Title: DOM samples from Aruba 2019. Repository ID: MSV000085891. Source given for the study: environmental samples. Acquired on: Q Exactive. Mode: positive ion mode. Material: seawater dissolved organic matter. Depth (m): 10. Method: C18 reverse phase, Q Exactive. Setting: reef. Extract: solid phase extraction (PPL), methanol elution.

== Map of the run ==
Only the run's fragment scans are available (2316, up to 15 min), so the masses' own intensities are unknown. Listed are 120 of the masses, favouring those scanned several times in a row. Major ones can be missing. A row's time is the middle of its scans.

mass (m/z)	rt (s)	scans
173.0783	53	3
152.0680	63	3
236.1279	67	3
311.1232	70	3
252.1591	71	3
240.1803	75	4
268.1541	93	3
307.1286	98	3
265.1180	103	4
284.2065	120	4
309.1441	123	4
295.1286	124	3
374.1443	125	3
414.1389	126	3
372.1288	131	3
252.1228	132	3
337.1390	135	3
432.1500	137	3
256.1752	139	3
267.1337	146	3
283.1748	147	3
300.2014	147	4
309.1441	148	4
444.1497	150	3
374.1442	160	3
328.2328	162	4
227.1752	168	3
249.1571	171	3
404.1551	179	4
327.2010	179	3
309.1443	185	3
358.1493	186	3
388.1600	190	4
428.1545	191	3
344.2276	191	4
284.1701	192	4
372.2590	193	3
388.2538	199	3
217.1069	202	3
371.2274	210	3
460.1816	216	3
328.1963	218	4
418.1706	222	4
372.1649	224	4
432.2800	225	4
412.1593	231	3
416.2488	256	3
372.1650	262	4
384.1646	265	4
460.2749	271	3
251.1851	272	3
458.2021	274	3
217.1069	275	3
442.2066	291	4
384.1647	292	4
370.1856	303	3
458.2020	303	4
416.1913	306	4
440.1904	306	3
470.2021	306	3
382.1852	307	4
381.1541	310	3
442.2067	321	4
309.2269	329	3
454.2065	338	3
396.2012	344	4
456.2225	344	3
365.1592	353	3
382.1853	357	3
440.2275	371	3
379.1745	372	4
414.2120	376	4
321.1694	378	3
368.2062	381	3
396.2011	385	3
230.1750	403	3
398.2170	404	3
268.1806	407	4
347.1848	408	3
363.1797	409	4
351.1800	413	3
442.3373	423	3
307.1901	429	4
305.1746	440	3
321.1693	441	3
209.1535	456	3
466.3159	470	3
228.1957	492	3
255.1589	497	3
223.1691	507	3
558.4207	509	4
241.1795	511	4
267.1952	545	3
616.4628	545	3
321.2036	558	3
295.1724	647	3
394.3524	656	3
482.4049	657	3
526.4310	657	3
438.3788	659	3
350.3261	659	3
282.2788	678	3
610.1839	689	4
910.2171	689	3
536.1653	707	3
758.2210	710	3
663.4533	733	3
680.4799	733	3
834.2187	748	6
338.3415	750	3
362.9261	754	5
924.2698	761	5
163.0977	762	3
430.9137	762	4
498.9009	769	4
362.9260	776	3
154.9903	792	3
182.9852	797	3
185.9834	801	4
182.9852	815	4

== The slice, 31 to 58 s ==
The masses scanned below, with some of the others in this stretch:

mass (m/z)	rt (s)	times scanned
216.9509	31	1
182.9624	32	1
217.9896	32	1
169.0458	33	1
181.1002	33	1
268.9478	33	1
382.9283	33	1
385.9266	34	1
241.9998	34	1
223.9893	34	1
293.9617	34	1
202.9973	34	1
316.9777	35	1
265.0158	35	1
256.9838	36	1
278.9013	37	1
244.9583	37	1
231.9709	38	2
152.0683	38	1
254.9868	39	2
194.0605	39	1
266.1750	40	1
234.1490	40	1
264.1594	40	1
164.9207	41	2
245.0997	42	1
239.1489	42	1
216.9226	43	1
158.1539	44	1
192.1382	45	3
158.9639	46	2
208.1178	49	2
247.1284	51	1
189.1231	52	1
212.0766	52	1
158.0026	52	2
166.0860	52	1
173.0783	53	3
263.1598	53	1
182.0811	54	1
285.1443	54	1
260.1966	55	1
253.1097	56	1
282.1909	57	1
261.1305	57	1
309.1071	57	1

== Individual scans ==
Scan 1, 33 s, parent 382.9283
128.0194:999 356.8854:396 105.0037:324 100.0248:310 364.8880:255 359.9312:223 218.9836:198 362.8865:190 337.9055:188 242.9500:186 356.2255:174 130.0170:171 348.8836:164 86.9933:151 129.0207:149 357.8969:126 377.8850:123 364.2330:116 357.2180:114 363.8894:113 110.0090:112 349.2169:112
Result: Likely inorganic or metal-containing ion. A better scan would help confirm this.

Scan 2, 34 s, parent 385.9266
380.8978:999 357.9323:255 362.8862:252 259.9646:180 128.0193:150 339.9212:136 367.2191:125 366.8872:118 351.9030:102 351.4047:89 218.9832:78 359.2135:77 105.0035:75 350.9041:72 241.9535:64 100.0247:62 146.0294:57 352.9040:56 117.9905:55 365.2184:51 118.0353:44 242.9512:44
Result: Likely inorganic or metal-containing ion.

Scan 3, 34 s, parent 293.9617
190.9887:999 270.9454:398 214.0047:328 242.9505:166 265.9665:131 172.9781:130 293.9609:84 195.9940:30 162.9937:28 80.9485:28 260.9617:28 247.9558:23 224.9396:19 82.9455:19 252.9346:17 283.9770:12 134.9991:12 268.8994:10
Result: Likely inorganic or metal-containing ion.

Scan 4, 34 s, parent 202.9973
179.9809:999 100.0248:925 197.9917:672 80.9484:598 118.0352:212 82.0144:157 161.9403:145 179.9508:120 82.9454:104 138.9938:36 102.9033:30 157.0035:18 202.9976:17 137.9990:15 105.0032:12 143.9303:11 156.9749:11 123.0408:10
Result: Likely magnesium adduct ion: MgC4H7N2O4S+.

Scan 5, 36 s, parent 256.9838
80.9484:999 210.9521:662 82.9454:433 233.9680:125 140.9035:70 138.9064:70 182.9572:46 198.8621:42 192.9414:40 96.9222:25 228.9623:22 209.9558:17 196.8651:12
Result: Likely inorganic or metal-containing ion.

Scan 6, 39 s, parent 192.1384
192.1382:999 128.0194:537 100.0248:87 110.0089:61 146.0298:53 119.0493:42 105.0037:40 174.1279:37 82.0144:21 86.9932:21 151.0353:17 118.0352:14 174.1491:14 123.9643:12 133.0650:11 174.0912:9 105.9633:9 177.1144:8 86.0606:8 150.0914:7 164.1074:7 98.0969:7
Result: Ion formula C12H18NO+; adduct and structure open.

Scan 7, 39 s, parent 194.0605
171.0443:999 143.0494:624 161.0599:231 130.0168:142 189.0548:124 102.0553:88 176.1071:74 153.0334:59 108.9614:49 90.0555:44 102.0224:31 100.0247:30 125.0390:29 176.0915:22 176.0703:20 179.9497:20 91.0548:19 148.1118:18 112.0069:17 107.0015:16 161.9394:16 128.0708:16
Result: Likely calcium adduct ion: CaC7H12N3O+.

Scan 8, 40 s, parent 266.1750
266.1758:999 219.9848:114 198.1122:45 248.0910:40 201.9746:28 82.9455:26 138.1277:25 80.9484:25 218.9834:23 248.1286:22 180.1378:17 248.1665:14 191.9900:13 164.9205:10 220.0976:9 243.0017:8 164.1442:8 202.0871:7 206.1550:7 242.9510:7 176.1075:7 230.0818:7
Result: Ion formula C15H24NO3+; adduct and structure open. A better scan would help confirm this.

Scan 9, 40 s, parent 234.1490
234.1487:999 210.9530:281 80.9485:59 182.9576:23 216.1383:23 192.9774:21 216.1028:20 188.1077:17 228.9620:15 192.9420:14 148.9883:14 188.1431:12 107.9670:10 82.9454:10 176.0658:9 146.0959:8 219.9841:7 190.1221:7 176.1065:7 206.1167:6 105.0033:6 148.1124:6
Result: Ion formula probably C14H20NO2+. This spectrum alone may not be enough to confirm it.

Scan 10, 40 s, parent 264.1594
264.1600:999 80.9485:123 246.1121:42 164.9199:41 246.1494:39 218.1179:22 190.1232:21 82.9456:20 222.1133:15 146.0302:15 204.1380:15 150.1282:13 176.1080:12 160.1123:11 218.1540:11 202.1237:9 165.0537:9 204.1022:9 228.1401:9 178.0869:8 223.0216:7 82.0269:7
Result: Ion formula probably C15H22NO3+.

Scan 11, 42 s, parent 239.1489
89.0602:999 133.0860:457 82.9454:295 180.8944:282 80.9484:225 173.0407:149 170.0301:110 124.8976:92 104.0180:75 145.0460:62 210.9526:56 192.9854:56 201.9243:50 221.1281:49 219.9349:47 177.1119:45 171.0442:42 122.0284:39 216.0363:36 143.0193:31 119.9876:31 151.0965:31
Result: Tentatively pentaethylene glycol, OCCOCCOCCOCCOCCO (C10H22O6, [M+H]+). Class: Organooxygen compounds.
Peaks: 177.1119 C8H17O4+ (loss of C2H6O2); 133.0860 C6H13O3+; 89.0602 C4H9O2+
Possible structures for C10H22O6 [M+H]+ (probability): 0.67 pentaethylene glycol, OCCOCCOCCOCCOCCO; 0.33 none of these

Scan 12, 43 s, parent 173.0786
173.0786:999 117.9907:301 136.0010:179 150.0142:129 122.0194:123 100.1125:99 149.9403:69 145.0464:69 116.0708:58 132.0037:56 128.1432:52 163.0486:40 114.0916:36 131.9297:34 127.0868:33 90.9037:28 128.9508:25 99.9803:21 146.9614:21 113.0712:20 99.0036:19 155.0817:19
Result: Ion formula probably C6H14NaO4+. A better scan would help confirm this.

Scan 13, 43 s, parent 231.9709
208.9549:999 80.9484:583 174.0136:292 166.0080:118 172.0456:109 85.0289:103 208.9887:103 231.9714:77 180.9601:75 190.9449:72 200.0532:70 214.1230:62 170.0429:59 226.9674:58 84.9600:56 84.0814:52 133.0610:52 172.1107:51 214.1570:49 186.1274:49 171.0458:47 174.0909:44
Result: Likely inorganic or metal-containing ion. A better scan would help confirm this.

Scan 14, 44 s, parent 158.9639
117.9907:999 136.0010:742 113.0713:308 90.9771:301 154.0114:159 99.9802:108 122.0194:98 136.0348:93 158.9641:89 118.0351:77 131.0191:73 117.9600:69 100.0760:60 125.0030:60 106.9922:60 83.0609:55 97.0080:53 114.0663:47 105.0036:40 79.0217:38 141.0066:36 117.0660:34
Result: Likely salt cluster ion.

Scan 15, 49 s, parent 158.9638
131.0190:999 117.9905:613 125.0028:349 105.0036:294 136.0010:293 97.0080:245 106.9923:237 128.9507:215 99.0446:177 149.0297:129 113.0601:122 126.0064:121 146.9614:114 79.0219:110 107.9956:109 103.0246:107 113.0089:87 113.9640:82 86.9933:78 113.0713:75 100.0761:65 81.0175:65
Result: Likely salt cluster ion. A better scan would help confirm this.

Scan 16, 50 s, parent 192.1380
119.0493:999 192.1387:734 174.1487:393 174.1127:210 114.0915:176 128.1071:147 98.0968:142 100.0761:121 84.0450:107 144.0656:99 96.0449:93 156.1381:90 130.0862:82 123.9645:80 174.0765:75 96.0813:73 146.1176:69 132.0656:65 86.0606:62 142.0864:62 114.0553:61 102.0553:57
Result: C12H18NO+; most likely C12H17NO as [M+H]+. No structure assigned.
Peaks: 192.1387 precursor; 128.1071 C7H14NO+ (loss of C5H4); 119.0493 C8H7O+ (loss of C4H11N); 114.0915 C6H12NO+ (loss of C6H6); 100.0761 C5H10NO+ (loss of C7H8); 98.0968 C6H12N+ (loss of C6H6O); 96.0813 C6H10N+ (loss of C6H8O); 96.0449 C5H6NO+ (loss of C7H12); 86.0606 C4H8NO+; 84.0450 C4H6NO+
Possible structures for C12H17NO [M+H]+ (probability): 0.14 DEET, CCN(CC)C(=O)c1cccc(C)c1; 0.03 4-methyl-N-(2-methylpropyl)benzamide, Cc1ccc(C(=O)NCC(C)C)cc1; 0.83 none of these

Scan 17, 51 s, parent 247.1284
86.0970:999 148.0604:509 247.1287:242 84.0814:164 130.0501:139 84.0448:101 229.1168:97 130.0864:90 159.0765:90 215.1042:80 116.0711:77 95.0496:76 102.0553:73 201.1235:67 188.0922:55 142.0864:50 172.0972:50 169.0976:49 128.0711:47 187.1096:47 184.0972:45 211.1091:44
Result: C10H19N2O5+; most likely C10H18N2O5 as [M+H]+. No structure assigned. Class: Carboxylic acids and derivatives.
Peaks: 247.1287 precursor; 201.1235 C9H17N2O3+ (loss of CH2O2); 188.0922 C8H14NO4+ (loss of C2H5NO); 184.0972 C9H14NO3+ (loss of CH5NO2); 172.0972 C8H14NO3+ (loss of C2H5NO2); 169.0976 C8H13N2O2+ (loss of C2H6O3); 159.0765 C6H11N2O3+ (loss of C4H8O2); 148.0604 C5H10NO4+ (loss of C5H9NO); 142.0864 C7H12NO2+; 130.0864 C6H12NO2+; 130.0501 C5H8NO3+; 128.0711 C6H10NO2+; 116.0711 C5H10NO2+; 102.0553 C4H8NO2+; 95.0496 C6H7O+; 86.0970 C5H12N+; 84.0814 C5H10N+; 84.0448 C4H6NO+

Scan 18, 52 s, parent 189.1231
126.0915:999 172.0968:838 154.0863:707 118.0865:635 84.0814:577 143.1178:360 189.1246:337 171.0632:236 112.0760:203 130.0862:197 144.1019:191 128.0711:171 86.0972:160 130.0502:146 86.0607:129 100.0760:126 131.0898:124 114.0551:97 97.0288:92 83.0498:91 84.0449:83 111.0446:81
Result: Ion formula C8H17N2O3+; adduct and structure open. May be an in-source fragment.
Peaks: 189.1246 precursor; 172.0968 C8H14NO3+ (loss of NH3); 154.0863 C8H12NO2+ (loss of H2O + NH3); 144.1019 C7H14NO2+ (loss of CH3NO); 143.1178 C7H15N2O+ (loss of CH2O2); 130.0862 C6H12NO2+ (loss of C2H5NO); 130.0502 C5H8NO3+ (loss of C3H9N); 128.0711 C6H10NO2+ (loss of C2H7NO); 126.0915 C7H12NO+ (loss of CH5NO2); 118.0865 C5H12NO2+ (loss of C3H5NO); 114.0551 C5H8NO2+ (loss of C3H9NO); 112.0760 C6H10NO+ (loss of C2H7NO2); 111.0446 C6H7O2+; 100.0760 C5H10NO+ (loss of C3H7NO2); 97.0288 C5H5O2+; 86.0972 C5H12N+; 86.0607 C4H8NO+; 84.0814 C5H10N+; 84.0449 C4H6NO+; 83.0498 C5H7O+

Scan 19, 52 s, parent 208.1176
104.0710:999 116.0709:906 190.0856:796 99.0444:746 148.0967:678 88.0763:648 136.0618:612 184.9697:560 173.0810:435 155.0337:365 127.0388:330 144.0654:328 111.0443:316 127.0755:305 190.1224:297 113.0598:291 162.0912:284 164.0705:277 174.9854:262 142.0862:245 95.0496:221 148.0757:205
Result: Ion formula C8H18NO5+; adduct and structure open.
Peaks: 173.0810 C8H13O4+ (loss of H2O + NH3); 148.0967 C6H14NO3+ (loss of C2H4O2); 144.0654 C6H10NO3+; 142.0862 C7H12NO2+; 127.0755 C7H11O2+; 127.0388 C6H7O3+; 116.0709 C5H10NO2+ (loss of C3H8O3); 113.0598 C6H9O2+; 111.0443 C6H7O2+; 104.0710 C4H10NO2+; 99.0444 C5H7O2+; 95.0496 C6H7O+; 88.0763 C4H10NO+

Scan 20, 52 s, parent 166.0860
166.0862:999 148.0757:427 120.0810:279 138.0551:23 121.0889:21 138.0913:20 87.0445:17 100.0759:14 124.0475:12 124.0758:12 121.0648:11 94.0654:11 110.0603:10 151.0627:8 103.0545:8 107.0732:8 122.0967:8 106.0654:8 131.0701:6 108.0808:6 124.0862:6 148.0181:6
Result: C9H12NO2+; most likely C9H11NO2 as [M+H]+. No structure assigned.
Peaks: 166.0862 precursor; 148.0757 C9H10NO+ (loss of H2O); 138.0913 C8H12NO+ (loss of CO); 138.0551 C7H8NO2+ (loss of C2H4); 120.0810 C8H10N+ (loss of CH2O2)

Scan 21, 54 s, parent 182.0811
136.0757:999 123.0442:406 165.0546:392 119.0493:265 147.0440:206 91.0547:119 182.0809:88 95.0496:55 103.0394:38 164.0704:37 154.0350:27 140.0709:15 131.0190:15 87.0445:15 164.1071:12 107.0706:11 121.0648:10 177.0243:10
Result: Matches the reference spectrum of Tyrosine. Formula C9H11NO3, ion [M+H]+, structure NC(Cc1ccc(O)cc1)C(=O)O.
Peaks: 182.0809 precursor; 165.0546 C9H9O3+ (loss of NH3); 147.0440 C9H7O2+ (loss of H2O + NH3); 136.0757 C8H10NO+ (loss of CH2O2); 123.0442 C7H7O2+ (loss of C2H5NO); 119.0493 C8H7O+ (loss of CH5NO2); 95.0496 C6H7O+ (loss of C3H5NO2); 91.0547 C7H7+ (loss of C2H5NO3)

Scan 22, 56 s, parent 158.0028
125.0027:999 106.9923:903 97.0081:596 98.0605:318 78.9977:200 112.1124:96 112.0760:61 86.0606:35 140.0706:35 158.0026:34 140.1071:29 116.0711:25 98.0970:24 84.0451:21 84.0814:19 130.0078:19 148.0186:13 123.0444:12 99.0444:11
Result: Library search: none. No formula scored well.

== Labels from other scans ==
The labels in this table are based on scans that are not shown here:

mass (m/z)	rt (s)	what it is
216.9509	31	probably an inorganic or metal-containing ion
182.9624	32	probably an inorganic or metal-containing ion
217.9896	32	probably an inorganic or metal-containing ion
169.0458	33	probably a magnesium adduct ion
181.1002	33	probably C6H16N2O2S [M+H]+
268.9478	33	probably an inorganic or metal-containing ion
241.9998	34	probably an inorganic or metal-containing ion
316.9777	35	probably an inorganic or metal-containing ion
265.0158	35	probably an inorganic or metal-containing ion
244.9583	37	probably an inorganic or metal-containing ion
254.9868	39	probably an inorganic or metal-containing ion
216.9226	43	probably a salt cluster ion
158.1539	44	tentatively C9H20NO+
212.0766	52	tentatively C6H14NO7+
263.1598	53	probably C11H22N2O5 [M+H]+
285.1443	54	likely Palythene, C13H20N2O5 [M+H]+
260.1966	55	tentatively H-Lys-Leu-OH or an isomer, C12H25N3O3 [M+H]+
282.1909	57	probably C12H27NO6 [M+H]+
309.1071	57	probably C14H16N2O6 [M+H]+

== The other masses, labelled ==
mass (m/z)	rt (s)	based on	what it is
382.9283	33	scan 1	probably an inorganic or metal-containing ion
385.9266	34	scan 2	probably an inorganic or metal-containing ion
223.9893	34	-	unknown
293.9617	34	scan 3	probably an inorganic or metal-containing ion
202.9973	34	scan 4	probably a magnesium adduct ion
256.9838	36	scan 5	probably an inorganic or metal-containing ion
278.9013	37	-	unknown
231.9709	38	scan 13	probably an inorganic or metal-containing ion
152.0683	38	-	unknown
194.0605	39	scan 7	probably a calcium adduct ion
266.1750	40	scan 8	probably C15H24NO3+
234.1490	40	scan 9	tentatively C14H20NO2+
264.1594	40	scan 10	tentatively C15H22NO3+
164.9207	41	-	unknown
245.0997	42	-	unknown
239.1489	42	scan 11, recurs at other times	tentatively pentaethylene glycol, C10H22O6 [M+H]+, usually a lab contaminant (perhaps background, or a peak's tail)
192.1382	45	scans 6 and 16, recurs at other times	probably C12H17NO [M+H]+ (perhaps background, or a peak's tail)
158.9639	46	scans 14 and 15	probably a salt cluster ion
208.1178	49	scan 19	C8H18NO5+
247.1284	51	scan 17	probably C10H18N2O5 [M+H]+
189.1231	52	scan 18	C8H17N2O3+
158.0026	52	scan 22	unknown
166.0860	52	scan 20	probably C9H11NO2 [M+H]+
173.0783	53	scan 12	tentatively C6H14NaO4+
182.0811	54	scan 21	putatively Tyrosine, C9H11NO3 [M+H]+
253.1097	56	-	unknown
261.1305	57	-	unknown